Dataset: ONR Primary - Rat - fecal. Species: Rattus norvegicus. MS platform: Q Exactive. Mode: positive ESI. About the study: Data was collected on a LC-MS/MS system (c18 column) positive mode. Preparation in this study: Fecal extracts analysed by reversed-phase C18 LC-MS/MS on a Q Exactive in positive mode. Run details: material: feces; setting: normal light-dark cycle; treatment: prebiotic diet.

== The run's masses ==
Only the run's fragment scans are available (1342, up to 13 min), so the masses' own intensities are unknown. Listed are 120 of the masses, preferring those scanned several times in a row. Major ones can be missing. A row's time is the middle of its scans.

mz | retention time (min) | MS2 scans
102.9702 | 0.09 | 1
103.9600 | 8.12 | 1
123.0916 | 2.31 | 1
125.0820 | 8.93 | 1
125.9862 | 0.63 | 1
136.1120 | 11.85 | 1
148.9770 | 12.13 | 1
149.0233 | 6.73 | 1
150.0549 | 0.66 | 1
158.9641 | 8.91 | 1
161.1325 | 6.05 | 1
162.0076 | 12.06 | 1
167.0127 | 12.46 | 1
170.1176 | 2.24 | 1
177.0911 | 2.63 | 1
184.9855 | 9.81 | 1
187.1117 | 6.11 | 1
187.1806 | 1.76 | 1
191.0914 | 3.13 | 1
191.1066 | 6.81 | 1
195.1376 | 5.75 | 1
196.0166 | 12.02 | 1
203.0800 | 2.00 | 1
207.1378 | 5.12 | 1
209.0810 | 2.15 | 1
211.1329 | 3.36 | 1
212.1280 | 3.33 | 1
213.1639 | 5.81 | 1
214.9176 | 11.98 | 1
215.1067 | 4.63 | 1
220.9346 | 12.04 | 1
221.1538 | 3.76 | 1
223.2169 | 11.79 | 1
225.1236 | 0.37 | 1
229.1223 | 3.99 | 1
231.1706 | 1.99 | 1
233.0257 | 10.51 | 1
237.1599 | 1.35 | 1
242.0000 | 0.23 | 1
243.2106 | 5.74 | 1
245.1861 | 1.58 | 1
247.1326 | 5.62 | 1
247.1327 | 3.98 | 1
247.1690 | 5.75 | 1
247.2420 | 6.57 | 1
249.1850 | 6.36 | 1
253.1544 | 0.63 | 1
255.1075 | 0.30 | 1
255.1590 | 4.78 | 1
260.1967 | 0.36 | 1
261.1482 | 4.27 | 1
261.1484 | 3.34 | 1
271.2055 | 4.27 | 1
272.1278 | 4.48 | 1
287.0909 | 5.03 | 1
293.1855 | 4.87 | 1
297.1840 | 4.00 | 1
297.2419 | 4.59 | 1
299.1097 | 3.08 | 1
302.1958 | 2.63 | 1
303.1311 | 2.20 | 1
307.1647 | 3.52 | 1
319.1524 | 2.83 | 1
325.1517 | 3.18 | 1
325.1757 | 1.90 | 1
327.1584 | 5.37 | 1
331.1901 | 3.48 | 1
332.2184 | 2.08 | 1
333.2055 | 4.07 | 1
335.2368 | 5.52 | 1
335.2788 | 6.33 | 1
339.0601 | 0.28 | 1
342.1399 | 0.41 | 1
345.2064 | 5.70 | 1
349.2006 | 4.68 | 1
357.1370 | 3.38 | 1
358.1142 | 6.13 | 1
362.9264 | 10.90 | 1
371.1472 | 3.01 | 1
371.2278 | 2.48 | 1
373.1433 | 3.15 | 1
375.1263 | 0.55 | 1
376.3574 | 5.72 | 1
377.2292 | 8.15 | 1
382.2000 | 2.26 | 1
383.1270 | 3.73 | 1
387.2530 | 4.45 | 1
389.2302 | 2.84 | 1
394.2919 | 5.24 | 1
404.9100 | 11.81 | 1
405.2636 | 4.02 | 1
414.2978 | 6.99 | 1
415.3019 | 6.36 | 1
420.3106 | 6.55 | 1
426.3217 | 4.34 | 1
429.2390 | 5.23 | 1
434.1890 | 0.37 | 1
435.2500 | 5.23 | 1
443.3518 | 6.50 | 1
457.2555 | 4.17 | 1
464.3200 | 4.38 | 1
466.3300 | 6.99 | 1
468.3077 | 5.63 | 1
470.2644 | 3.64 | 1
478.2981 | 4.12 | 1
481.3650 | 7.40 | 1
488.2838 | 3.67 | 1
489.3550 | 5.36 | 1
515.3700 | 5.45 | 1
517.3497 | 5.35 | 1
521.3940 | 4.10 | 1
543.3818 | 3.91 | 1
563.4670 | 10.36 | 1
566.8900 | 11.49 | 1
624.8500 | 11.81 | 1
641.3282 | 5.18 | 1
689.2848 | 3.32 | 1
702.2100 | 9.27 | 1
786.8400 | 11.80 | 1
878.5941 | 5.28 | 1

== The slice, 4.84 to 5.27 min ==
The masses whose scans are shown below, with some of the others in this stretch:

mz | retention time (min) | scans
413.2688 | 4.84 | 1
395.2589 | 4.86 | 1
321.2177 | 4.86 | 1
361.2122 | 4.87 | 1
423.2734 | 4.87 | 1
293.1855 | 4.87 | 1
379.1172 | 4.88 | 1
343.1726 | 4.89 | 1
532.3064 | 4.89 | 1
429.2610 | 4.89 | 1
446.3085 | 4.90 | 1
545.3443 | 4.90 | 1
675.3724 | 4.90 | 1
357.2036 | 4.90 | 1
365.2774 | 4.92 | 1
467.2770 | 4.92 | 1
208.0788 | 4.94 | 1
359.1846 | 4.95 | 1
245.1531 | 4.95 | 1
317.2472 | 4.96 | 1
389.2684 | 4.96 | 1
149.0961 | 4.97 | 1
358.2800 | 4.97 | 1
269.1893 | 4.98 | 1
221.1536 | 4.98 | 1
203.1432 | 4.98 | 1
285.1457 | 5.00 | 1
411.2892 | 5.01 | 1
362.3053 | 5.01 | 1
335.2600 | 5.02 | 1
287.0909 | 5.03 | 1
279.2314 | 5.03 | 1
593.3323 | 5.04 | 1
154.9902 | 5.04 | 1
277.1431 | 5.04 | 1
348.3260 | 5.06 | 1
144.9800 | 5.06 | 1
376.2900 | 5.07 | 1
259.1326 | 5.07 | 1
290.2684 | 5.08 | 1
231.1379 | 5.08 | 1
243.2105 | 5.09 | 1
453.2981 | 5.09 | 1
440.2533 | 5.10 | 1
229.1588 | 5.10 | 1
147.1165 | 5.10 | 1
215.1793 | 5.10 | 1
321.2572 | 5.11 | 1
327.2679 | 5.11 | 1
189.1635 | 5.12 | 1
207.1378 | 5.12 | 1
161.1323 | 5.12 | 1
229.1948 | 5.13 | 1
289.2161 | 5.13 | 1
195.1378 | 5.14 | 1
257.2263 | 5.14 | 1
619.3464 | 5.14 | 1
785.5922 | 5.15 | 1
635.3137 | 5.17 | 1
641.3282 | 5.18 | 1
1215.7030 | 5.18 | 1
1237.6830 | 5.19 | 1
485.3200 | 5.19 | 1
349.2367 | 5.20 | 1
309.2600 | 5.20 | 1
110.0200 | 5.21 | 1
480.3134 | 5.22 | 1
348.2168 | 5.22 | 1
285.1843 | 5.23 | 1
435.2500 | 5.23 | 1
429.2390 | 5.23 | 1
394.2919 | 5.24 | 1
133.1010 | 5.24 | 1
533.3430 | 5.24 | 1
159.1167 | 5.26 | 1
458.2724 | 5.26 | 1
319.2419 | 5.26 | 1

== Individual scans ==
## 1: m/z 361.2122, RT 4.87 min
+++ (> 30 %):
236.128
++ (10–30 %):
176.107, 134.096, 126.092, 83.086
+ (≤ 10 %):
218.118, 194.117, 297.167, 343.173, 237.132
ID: Formula candidates: C20H29N2O4+ 0.60. The first would be C20H28N2O4 as [M+H]+. Assuming C20H29N2O4+: peaks explained: 236.128 C13H18NO3+, 218.118 C13H16NO2+, 194.117 C11H16NO2+, 176.107 C11H14NO+, 134.096 C9H12N+, 126.092 C7H12NO+, 83.086 C6H11+. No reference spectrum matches.

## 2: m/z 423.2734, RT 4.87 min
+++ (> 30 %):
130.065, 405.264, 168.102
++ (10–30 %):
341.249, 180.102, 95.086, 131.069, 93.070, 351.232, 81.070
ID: C24H39O6+; most likely C24H38O6 as [M+H]+. No structure assigned. A better scan would help confirm this. Estimated probability 0.86.
Peak assignments:
  405.264 C24H37O5+ (loss of H2O)
  351.232 C24H31O2+
  341.249 C23H33O2+
  95.086 C7H11+
  93.070 C7H9+
  81.070 C6H9+

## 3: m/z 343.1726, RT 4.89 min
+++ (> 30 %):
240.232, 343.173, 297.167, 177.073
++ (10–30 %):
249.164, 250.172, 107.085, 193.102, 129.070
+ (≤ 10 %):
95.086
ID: Ion formula probably C21H27O2S+. Estimated probability 0.58.
Peak assignments:
  343.173 C21H27O2S+ precursor
  297.167 C20H25S+ (loss of CH2O2)
  250.172 C19H22+•
  249.164 C19H21+ (loss of C2H6O2S)
  193.102 C15H13+ (loss of C6H14O2S)
  177.073 C11H13S+ (loss of C10H14O2)
  129.070 C10H9+
  107.085 C8H11+
  95.086 C7H11+

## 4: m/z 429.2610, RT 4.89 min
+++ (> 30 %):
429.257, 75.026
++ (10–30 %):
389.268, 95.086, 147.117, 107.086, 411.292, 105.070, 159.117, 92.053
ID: Low-mass fragments fit 159.117 C12H15+, 147.117 C11H15+, 107.086 C8H11+, 105.070 C8H9+, 95.086 C7H11+. No confident formula. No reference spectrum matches.

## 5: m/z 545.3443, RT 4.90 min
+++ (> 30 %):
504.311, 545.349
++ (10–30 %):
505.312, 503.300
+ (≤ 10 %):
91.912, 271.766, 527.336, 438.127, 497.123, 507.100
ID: Ion formula probably C30H50NaO7+. A better scan would help confirm this. Some main peaks are unassigned, so the spectrum may be mixed.

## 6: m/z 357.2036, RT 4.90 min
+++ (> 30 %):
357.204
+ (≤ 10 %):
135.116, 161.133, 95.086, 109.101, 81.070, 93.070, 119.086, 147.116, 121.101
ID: C20H30NaO4+; most likely C20H30O4 as [M+Na]+. No structure assigned. Estimated probability 0.79.
Peak assignments:
  357.204 C20H30NaO4+ precursor
  161.133 C12H17+ (loss of C8H13NaO4)
  147.116 C11H15+
  135.116 C10H15+
  121.101 C9H13+
  119.086 C9H11+
  109.101 C8H13+
  95.086 C7H11+
  93.070 C7H9+
  81.070 C6H9+

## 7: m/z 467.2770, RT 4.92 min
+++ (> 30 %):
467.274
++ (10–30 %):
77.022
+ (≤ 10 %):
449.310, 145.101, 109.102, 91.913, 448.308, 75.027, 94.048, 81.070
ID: Low-mass fragments fit 145.101 C11H13+, 109.102 C8H13+, 81.070 C6H9+. No confident formula. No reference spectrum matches.

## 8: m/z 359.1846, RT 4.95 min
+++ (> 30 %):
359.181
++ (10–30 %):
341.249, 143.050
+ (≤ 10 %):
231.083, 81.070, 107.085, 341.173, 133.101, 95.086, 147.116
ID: Losses from the precursor: H2O to 341.173. Low-mass fragments fit 147.116 C11H15+, 133.101 C10H13+, 107.085 C8H11+, 95.086 C7H11+, 81.070 C6H9+. No confident formula. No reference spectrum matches.

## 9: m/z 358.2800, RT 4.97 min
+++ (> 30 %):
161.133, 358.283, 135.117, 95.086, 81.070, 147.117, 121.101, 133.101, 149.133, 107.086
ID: Low-mass fragments fit 149.133 C11H17+, 147.117 C11H15+, 135.117 C10H15+, 133.101 C10H13+, 121.101 C9H13+, 107.086 C8H11+, 95.086 C7H11+, 81.070 C6H9+. No confident formula. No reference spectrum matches.

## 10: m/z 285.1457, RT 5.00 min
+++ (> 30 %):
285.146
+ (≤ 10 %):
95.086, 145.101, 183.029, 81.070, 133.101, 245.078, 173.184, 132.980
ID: C16H22NaO3+; most likely C16H22O3 as [M+Na]+. No structure assigned. This ion alone may not settle the call. Estimated probability 0.75.
Peak assignments:
  285.146 C16H22NaO3+ precursor
  145.101 C11H13+ (loss of C5H9NaO3)
  133.101 C10H13+ (loss of C6H9NaO3)
  95.086 C7H11+ (loss of C9H11NaO3)
  81.070 C6H9+

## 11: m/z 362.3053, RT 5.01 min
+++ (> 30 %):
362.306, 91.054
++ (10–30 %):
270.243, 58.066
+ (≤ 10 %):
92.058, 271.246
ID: Likely C[N+](C)(CCCCCCCCCCCCCC(=O)O)Cc1ccccc1 or a close isomer (C23H40NO2, [M]+). Estimated probability 0.77. Class: Benzene and substituted derivatives.
Peak assignments:
  362.306 C23H40NO2+ precursor
  270.243 C16H32NO2+ (loss of C7H8)
  91.054 C7H7+
  58.066 C3H8N+

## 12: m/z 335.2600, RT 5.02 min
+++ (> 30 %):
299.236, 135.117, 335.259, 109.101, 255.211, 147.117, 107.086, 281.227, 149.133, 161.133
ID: Tentatively 11-Keto-pregnanediol, CC(O)C1CCC2C3CCC4CC(O)CCC4(C)C3C(=O)CC12C or a related isomer (C21H34O3, [M+H]+). Estimated probability 0.63. Class: Steroids and steroid derivatives.
Structure candidates for C21H34O3 [M+H]+, most likely first:
  11-Keto-pregnanediol, CC(O)C1CCC2C3CCC4CC(O)CCC4(C)C3C(=O)CC12C 0.11
  something else 0.89
Peak assignments:
  335.259 C21H35O3+ precursor
  299.236 C21H31O+ (loss of 2 H2O)
  281.227 C21H29+ (loss of 3 H2O)
  255.211 C19H27+
  161.133 C12H17+ (loss of C9H18O3)
  149.133 C11H17+ (loss of C10H18O3)
  147.117 C11H15+ (loss of C10H20O3)
  135.117 C10H15+
  109.101 C8H13+
  107.086 C8H11+

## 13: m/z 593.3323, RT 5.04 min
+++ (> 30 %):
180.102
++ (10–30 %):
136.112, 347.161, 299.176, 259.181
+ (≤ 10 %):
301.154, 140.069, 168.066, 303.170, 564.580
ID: [M+H]+ of C33H44N4O6; best candidate, uncertain: Urobilinogen, CCC1=C(C)C(Cc2[nH]c(Cc3[nH]c(CC4NC(=O)C(C)=C4CC)c(C)c3CCC(=O)O)c(CCC(=O)O)c2C)NC1=O. Estimated probability 0.61. Class: Tetrapyrroles and derivatives.
Structure candidates for C33H44N4O6 [M+H]+, most likely first:
  Urobilinogen, CCC1=C(C)C(Cc2[nH]c(Cc3[nH]c(CC4NC(=O)C(C)=C4CC)c(C)c3CCC(=O)O)c(CCC(=O)O)c2C)NC1=O 0.61
  CCC1=C(C)C(Cc2[nH]c(Cc3[nH]c(CC4NC(=O)C(CC)=C4C)c(C)c3CCC(=O)O)c(CCC(=O)O)c2C)NC1=O 0.08
  something else 0.31
Peak assignments:
  347.161 C18H23N2O5+
  301.154 C17H21N2O3+
  299.176 C18H23N2O2+
  259.181 C16H23N2O+
  180.102 C10H14NO2+
  136.112 C9H14N+

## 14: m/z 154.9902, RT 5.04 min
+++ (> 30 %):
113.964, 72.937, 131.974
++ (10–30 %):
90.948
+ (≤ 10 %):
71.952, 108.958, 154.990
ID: Likely inorganic or metal-containing ion. Estimated probability 0.80.

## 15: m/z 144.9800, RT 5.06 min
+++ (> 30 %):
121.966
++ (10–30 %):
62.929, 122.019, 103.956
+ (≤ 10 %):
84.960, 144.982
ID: Likely inorganic or metal-containing ion. Estimated probability 0.80.

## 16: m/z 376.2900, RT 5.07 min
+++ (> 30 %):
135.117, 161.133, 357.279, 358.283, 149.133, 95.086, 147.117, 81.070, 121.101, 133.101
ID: Low-mass fragments fit 161.133 C12H17+, 149.133 C11H17+, 147.117 C11H15+, 135.117 C10H15+, 133.101 C10H13+, 121.101 C9H13+, 95.086 C7H11+, 81.070 C6H9+. No confident formula. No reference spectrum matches.

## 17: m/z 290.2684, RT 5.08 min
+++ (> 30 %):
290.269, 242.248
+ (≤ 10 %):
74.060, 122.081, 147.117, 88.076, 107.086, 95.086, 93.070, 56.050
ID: Ion formula probably C16H36NO3+. Estimated probability 0.66.
Structure candidates for C16H32O3 [M+NH4]+, most likely first:
  16-hydroxypalmitic acid, O=C(O)CCCCCCCCCCCCCCCO 0.10
  something else 0.90
Peak assignments:
  290.269 C16H36NO3+ precursor
  242.248 C15H32NO+ (loss of CH4O2)
  147.117 C11H15+
  122.081 C4H12NO3+ (loss of C12H24)
  107.086 C8H11+
  95.086 C7H11+
  93.070 C7H9+
  88.076 C4H10NO+
  74.060 C3H8NO+
  56.050 C3H6N+

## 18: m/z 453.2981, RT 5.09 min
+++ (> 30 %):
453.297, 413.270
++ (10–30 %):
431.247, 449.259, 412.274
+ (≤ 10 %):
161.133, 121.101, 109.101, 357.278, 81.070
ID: Ion formula probably C27H42NaO4+. This ion alone may not settle the call.

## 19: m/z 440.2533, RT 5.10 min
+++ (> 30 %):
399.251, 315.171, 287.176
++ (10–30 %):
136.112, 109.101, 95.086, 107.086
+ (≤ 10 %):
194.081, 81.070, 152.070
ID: Ion formula probably C25H34N3O4+. The call may need more than this one scan. Estimated probability 0.54.
Peak assignments:
  399.251 C23H33N3O3+•
  315.171 C18H23N2O3+ (loss of C7H11NO)
  287.176 C17H23N2O2+ (loss of C8H11NO2)
  194.081 C10H12NO3+
  152.070 C8H10NO2+
  136.112 C9H14N+
  109.101 C8H13+
  107.086 C8H11+
  95.086 C7H11+
  81.070 C6H9+

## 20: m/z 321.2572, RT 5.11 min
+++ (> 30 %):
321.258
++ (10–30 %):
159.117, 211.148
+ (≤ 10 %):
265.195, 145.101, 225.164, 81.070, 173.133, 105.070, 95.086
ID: Ion formula probably C24H33+. A better scan would help confirm this. Estimated probability 0.85.
Structure candidates for C24H36O2 [M+H-2H2O]+, most likely first:
  CC12CCC(O)CC1=CC(O)C1C2CCC2(C)C(C3=CCCC3)CCC12 0.26
  CC#CC(C)(O)C1CCC2C3CC=C4CC(O)CCC4(C)C3CCC21C 0.05
  CC12CCC(C3=CCCC3)CC1=CC(O)C1C2CCC2(C)C(O)CCC12 0.05
  C=CCC1(O)CC2C3CC=C4CC(O)CCC4(C)C3CCC2(C)C1=CC 0.03
  something else 0.61
Peak assignments:
  321.258 C24H33+ precursor
  265.195 C20H25+ (loss of C4H8)
  225.164 C17H21+ (loss of C7H12)
  211.148 C16H19+ (loss of C8H14)
  173.133 C13H17+ (loss of C11H16)
  159.117 C12H15+ (loss of C12H18)
  145.101 C11H13+ (loss of C13H20)
  105.070 C8H9+
  95.086 C7H11+
  81.070 C6H9+

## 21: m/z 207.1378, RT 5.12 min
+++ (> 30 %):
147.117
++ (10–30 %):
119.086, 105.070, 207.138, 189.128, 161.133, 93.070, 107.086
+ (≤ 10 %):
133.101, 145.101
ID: Composition C13H19O2+; not identified further. Estimated probability 1.00.
Peak assignments:
  207.138 C13H19O2+ precursor
  189.128 C13H17O+ (loss of H2O)
  161.133 C12H17+ (loss of CH2O2)
  147.117 C11H15+ (loss of C2H4O2)
  145.101 C11H13+ (loss of C2H6O2)
  133.101 C10H13+ (loss of C3H6O2)
  119.086 C9H11+ (loss of C4H8O2)
  107.086 C8H11+ (loss of C5H8O2)
  105.070 C8H9+ (loss of C5H10O2)
  93.070 C7H9+ (loss of C6H10O2)

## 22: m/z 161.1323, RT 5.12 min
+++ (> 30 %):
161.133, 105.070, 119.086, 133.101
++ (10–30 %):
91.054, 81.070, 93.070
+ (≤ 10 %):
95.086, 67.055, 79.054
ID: Composition C12H17+; not identified further. Estimated probability 0.99.
Peak assignments:
  161.133 C12H17+ precursor
  133.101 C10H13+ (loss of C2H4)
  119.086 C9H11+ (loss of C3H6)
  105.070 C8H9+ (loss of C4H8)
  95.086 C7H11+ (loss of C5H6)
  93.070 C7H9+ (loss of C5H8)
  91.054 C7H7+ (loss of C5H10)
  81.070 C6H9+ (loss of C6H8)
  79.054 C6H7+ (loss of C6H10)
  67.055 C5H7+ (loss of C7H10)

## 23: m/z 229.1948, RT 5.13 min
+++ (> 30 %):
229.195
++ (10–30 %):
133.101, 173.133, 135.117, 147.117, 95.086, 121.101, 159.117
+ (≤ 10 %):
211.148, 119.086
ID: Composition C17H25+; not identified further. Estimated probability 0.99.
Peak assignments:
  229.195 C17H25+ precursor
  173.133 C13H17+ (loss of C4H8)
  159.117 C12H15+ (loss of C5H10)
  147.117 C11H15+ (loss of C6H10)
  135.117 C10H15+ (loss of C7H10)
  133.101 C10H13+ (loss of C7H12)
  121.101 C9H13+ (loss of C8H12)
  119.086 C9H11+ (loss of C8H14)
  95.086 C7H11+ (loss of C10H14)

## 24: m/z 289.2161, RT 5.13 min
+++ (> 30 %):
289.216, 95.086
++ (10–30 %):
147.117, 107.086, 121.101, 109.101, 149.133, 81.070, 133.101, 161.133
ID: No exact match. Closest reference: ChenoDeoxyCholic acid, CC(CCC(=O)O)C1CCC2C3C(O)CC4CC(O)CCC4(C)C3CCC12C ([M+H-2H2O]+ 357.2788), shifted by -68.0626 (-C5H8). (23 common, 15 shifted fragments) That gives C19H29O2+. Treat the relationship as a lead only.
Peak assignments:
  289.216 C19H29O2+ precursor
  161.133 C12H17+ (loss of C7H12O2)
  149.133 C11H17+ (loss of C8H12O2)
  147.117 C11H15+ (loss of C8H14O2)
  133.101 C10H13+ (loss of C9H16O2)
  121.101 C9H13+ (loss of C10H16O2)
  109.101 C8H13+ (loss of C11H16O2)
  107.086 C8H11+ (loss of C11H18O2)
  95.086 C7H11+ (loss of C12H18O2)
  81.070 C6H9+

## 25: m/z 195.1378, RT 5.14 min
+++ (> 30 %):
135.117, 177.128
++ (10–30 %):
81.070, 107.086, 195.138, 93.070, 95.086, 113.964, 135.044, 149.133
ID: Composition C12H19O2+; not identified further. Estimated probability 1.00. Class: Lactones.
Peak assignments:
  195.138 C12H19O2+ precursor
  177.128 C12H17O+ (loss of H2O)
  149.133 C11H17+ (loss of CH2O2)
  135.117 C10H15+ (loss of C2H4O2)
  107.086 C8H11+ (loss of C4H8O2)
  95.086 C7H11+ (loss of C5H8O2)
  93.070 C7H9+ (loss of C5H10O2)
  81.070 C6H9+ (loss of C6H10O2)

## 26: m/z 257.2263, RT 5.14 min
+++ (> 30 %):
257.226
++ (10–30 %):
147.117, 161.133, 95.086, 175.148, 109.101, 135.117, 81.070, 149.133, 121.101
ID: Composition C19H29+; not identified further. Estimated probability 1.00. Class: Steroids and steroid derivatives.
Structure candidates, most likely first:
  Androstane-3,17-diol, CC12CCC3C(CCC4CC(O)CCC43C)C1CCC2O as [M+H-2H2O]+ 0.08
  CC12CCCC1C1CC=C3CC(O)CCC3(C)C1CC2 as [M+H-H2O]+ 0.08
  CC12CCCC=C1CCC1C2CCC2(C)C(O)CCC12 as [M+H-H2O]+ 0.08
  something else 0.76
Peak assignments:
  257.226 C19H29+ precursor
  175.148 C13H19+ (loss of C6H10)
  161.133 C12H17+ (loss of C7H12)
  149.133 C11H17+ (loss of C8H12)
  147.117 C11H15+ (loss of C8H14)
  135.117 C10H15+ (loss of C9H14)
  121.101 C9H13+ (loss of C10H16)
  109.101 C8H13+ (loss of C11H16)
  95.086 C7H11+ (loss of C12H18)
  81.070 C6H9+ (loss of C13H20)

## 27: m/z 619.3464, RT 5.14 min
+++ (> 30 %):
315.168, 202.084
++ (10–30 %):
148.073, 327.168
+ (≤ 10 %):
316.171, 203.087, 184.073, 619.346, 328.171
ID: Likely Stercobilinogen, CCC1C(=O)NC(Cc2[nH]c(Cc3[nH]c(CC4NC(=O)C(C)C4CC)c(C)c3CCC(=O)O)c(CCC(=O)O)c2C)C1C (C33H48N4O6, [M+Na]+). Estimated probability 0.77.
Structure candidates for C33H48N4O6 [M+Na]+, most likely first:
  Stercobilinogen, CCC1C(=O)NC(Cc2[nH]c(Cc3[nH]c(CC4NC(=O)C(C)C4CC)c(C)c3CCC(=O)O)c(CCC(=O)O)c2C)C1C 0.77
  something else 0.23
Peak assignments:
  619.346 C33H48N4NaO6+ precursor
  202.084 C10H13NNaO2+
  148.073 C7H11NNaO+

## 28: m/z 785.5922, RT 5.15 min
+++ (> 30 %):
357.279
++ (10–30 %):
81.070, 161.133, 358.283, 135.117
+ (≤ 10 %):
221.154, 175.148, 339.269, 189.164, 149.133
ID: Composition C48H81O8+; not identified further. Estimated probability 1.00. Class: Steroids and steroid derivatives.
Peak assignments:
  357.279 C24H37O2+
  339.269 C24H35O+
  221.154 C14H21O2+
  189.164 C14H21+
  175.148 C13H19+
  161.133 C12H17+
  149.133 C11H17+
  135.117 C10H15+
  81.070 C6H9+

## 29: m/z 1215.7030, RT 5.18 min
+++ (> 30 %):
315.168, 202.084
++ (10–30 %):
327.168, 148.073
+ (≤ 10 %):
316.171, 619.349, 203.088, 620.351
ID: Comes out with scan 27, and together they fit one molecule, C33H48N4O6, as [M+Na]+ there and [2M+Na]+ here. The ion is then C66H96N8NaO12+.
Peak assignments:
  148.073 C7H11NNaO+

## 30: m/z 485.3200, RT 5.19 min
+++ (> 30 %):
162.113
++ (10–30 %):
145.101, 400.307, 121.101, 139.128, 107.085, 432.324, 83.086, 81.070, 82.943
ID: Low-mass fragments fit 162.113 C7H16NO3+, 145.101 C11H13+, 121.101 C9H13+, 107.085 C8H11+, 83.086 C6H11+, 81.070 C6H9+. Formula candidates: C25H45N2O7+ 0.09. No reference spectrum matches.

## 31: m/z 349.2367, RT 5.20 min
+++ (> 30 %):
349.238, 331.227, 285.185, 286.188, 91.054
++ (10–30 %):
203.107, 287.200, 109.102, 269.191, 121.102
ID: C21H33O4+; most likely C21H32O4 as [M+H]+. No structure assigned. Estimated probability 0.97.
Structure candidates for C21H32O4 [M+H]+, most likely first:
  Alfadolone, CC12CC(=O)C3C(CCC4CC(O)CCC43C)C1CCC2C(=O)CO 0.20
  CC(=O)C1(O)CCC2C3CCC4CC(O)CCC4(C)C3C(=O)CC21C 0.10
  OC12CCC3C4CCC5CC6(CCC5C4CCC31CCO2)OCCO6 0.08
  COC(=O)C1=C(C)C2CCC34CC(CCC3C2(C)CC1)C(O)(CO)C4 0.06
  CC12CCC(O)CC1CCC1C2C(=O)CC2(C)C1CCC21OCCO1 0.05
  something else 0.51
Peak assignments:
  349.238 C21H33O4+ precursor
  331.227 C21H31O3+ (loss of H2O)
  287.200 C19H27O2+ (loss of C2H6O2)
  285.185 C19H25O2+
  269.191 C19H25O+
  203.107 C13H15O2+ (loss of C8H18O2)
  121.102 C9H13+
  109.102 C8H13+
  91.054 C7H7+

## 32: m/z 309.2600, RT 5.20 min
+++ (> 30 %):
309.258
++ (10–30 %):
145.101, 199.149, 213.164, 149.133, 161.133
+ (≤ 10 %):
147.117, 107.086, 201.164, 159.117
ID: Ion formula probably C23H33+. Estimated probability 0.71.
Peak assignments:
  309.258 C23H33+ precursor
  213.164 C16H21+ (loss of C7H12)
  201.164 C15H21+ (loss of C8H12)
  199.149 C15H19+ (loss of C8H14)
  161.133 C12H17+ (loss of C11H16)
  159.117 C12H15+ (loss of C11H18)
  149.133 C11H17+ (loss of C12H16)
  147.117 C11H15+ (loss of C12H18)
  145.101 C11H13+ (loss of C12H20)
  107.086 C8H11+

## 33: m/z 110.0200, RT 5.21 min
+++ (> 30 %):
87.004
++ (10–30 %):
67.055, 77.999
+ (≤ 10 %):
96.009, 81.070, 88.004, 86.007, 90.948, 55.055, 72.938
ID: No confident formula. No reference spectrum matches.

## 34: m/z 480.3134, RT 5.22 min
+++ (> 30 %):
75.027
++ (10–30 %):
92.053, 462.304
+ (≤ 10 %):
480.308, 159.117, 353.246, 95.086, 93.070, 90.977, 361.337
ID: C27H46NO4S+; most likely C27H45NO4S as [M+H]+. No structure assigned. Estimated probability 0.89. Class: Steroids and steroid derivatives.
Structure candidates for C27H45NO4S [M+H]+, most likely first:
  CSCCNC(=O)CCC(C)C1CCC2C3C(=O)C(O)C4CC(O)CCC4(C)C3CCC12C (in silico) 0.17
  CSCCNC(=O)CCC(C)C1CCC2C3C(O)CC4CC(O)CCC4(C)C3CC(=O)C12C (in silico) 0.07
  something else 0.76
Peak assignments:
  462.304 C27H44NO3S+ (loss of H2O)
  159.117 C12H15+
  95.086 C7H11+
  93.070 C7H9+
  92.053 C3H10NS+
  75.027 C3H7S+

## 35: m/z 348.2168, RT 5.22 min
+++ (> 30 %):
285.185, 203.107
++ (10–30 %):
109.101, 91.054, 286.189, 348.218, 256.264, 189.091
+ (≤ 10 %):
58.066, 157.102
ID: C20H30NO4+; most likely C20H26O4 as [M+NH4]+. No structure assigned. Estimated probability 0.97. Class: Prenol lipids.
Structure candidates for C20H26O4 [M+NH4]+, most likely first:
  CC(C(=O)O)c1ccc2c(c1)CCC1C(C)(C(=O)O)CCCC21C 0.36
  something else 0.64
Peak assignments:
  348.218 C20H30NO4+ precursor
  285.185 C19H25O2+ (loss of CH5NO2)
  203.107 C13H15O2+ (loss of C7H15NO2)
  189.091 C12H13O2+ (loss of C8H17NO2)
  157.102 C12H13+ (loss of C8H17NO4)
  109.101 C8H13+
  91.054 C7H7+

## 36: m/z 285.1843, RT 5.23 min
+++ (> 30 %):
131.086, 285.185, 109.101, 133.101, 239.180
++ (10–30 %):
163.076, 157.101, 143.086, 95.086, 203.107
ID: Composition C19H25O2+; not identified further. Estimated probability 1.00.
Peak assignments:
  285.185 C19H25O2+ precursor
  239.180 C18H23+ (loss of CH2O2)
  203.107 C13H15O2+ (loss of C6H10)
  163.076 C10H11O2+ (loss of C9H14)
  157.101 C12H13+ (loss of C7H12O2)
  143.086 C11H11+ (loss of C8H14O2)
  133.101 C10H13+ (loss of C9H12O2)
  131.086 C10H11+ (loss of C9H14O2)
  109.101 C8H13+ (loss of C11H12O2)
  95.086 C7H11+ (loss of C12H14O2)

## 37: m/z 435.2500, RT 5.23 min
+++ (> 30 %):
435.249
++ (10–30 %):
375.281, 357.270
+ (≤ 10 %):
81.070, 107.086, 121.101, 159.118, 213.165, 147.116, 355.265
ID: Ion formula probably C21H40O7P+.

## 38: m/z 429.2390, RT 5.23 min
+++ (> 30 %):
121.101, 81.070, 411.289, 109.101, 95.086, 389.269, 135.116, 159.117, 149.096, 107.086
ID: Ion formula probably C24H38KO4+. A better scan would help confirm this. Estimated probability 0.77.
Peak assignments:
  389.269 C24H37O4+ (loss of HK)
  159.117 C12H15+
  149.096 C10H13O+
  135.116 C10H15+
  121.101 C9H13+
  109.101 C8H13+
  107.086 C8H11+
  95.086 C7H11+
  81.070 C6H9+

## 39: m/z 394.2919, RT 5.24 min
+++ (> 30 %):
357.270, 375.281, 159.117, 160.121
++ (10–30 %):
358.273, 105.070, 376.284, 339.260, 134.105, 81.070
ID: Low-mass fragments fit 159.117 C12H15+, 105.070 C8H9+, 81.070 C6H9+. No confident formula. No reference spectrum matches.

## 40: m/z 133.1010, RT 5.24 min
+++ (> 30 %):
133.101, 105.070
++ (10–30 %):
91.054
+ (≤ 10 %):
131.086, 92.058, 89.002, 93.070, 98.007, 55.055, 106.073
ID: Composition C10H13+; not identified further. Estimated probability 1.00.
Peak assignments:
  133.101 C10H13+ precursor
  105.070 C8H9+ (loss of C2H4)
  91.054 C7H7+ (loss of C3H6)

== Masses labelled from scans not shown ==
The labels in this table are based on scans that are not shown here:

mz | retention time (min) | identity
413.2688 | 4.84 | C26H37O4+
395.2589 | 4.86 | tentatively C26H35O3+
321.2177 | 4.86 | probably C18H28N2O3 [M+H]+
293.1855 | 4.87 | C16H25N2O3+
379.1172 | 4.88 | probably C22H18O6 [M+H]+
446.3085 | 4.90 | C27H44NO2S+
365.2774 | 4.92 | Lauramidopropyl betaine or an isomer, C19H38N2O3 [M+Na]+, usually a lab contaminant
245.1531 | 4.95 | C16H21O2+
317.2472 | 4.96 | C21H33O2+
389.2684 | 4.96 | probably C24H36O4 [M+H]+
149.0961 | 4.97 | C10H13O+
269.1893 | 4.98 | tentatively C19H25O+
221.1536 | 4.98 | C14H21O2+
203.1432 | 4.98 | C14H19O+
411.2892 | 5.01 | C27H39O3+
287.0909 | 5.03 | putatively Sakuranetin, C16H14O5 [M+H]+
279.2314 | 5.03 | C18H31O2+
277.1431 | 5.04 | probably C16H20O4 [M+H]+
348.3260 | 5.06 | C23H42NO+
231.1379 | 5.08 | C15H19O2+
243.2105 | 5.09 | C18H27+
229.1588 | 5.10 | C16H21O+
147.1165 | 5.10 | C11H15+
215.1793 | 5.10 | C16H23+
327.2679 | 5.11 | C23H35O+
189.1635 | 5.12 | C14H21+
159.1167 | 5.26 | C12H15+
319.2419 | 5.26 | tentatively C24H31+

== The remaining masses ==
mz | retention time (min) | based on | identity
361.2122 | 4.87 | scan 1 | unlabelled
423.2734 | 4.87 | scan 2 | probably C24H38O6 [M+H]+
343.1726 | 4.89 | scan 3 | tentatively C21H27O2S+
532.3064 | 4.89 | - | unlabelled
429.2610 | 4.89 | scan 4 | unlabelled
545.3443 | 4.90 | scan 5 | tentatively C30H50NaO7+ (the spectrum may be mixed)
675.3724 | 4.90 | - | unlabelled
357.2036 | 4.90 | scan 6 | probably C20H30O4 [M+Na]+
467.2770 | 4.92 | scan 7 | unlabelled
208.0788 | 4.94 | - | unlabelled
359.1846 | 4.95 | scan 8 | unlabelled
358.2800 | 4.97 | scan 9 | unlabelled
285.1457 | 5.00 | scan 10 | probably C16H22O3 [M+Na]+
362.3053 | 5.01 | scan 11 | likely C[N+](C)(CCCCCCCCCCCCCC(=O)O)Cc1ccccc1 or an isomer, C23H40NO2 [M]+
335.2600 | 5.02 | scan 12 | tentatively 11-Keto-pregnanediol or an isomer, C21H34O3 [M+H]+
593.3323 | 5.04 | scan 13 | tentatively Urobilinogen, C33H44N4O6 [M+H]+
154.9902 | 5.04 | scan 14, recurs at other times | probably an inorganic or metal-containing ion (perhaps background, or a peak's tail)
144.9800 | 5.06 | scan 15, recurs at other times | probably an inorganic or metal-containing ion (perhaps background, or a peak's tail)
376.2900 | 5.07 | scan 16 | unlabelled
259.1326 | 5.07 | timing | probably [M+H-H2O]+ of the molecule that gives 277.1431 (C16H20O4)
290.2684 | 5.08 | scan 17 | tentatively C16H36NO3+
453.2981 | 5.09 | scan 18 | tentatively C27H42NaO4+
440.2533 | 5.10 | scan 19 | tentatively C25H34N3O4+
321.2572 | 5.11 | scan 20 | tentatively C24H33+
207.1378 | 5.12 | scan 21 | C13H19O2+
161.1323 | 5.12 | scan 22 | C12H17+
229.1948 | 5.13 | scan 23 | C17H25+
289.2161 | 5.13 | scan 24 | C19H29O2+
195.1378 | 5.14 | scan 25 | C12H19O2+
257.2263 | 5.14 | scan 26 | C19H29+
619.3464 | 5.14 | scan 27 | likely Stercobilinogen, C33H48N4O6 [M+Na]+
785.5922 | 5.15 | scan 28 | C48H81O8+
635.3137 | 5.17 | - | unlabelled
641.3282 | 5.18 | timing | probably [M+2Na-H]+ of the molecule that gives 619.3464 (likely Stercobilinogen)
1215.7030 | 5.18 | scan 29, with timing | probably [2M+Na]+ of the molecule that gives 619.3464 (likely Stercobilinogen)
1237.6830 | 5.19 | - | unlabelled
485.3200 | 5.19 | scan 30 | unlabelled
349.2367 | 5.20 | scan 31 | probably C21H32O4 [M+H]+
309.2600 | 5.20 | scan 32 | tentatively C23H33+
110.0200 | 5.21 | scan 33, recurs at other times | unlabelled (perhaps background, or a peak's tail)
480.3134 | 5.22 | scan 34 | probably C27H45NO4S [M+H]+
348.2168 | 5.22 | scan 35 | probably C20H26O4 [M+NH4]+
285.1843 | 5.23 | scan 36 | C19H25O2+
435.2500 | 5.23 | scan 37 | tentatively C21H40O7P+
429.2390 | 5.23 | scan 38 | tentatively C24H38KO4+
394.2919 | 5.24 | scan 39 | unlabelled
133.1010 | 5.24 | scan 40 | C10H13+
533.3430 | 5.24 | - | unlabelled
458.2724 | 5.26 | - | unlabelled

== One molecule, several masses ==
- At 5.04 min, 2 masses probably come from one molecule, C16H20O4: 277.1431 [M+H]+ and 259.1326 [M+H-H2O]+.
- At 5.14 min, 3 masses probably come from one molecule, likely Stercobilinogen (C33H48N4O6): 619.3464 [M+Na]+, 641.3282 [M+2Na-H]+ and 1215.7030 [2M+Na]+.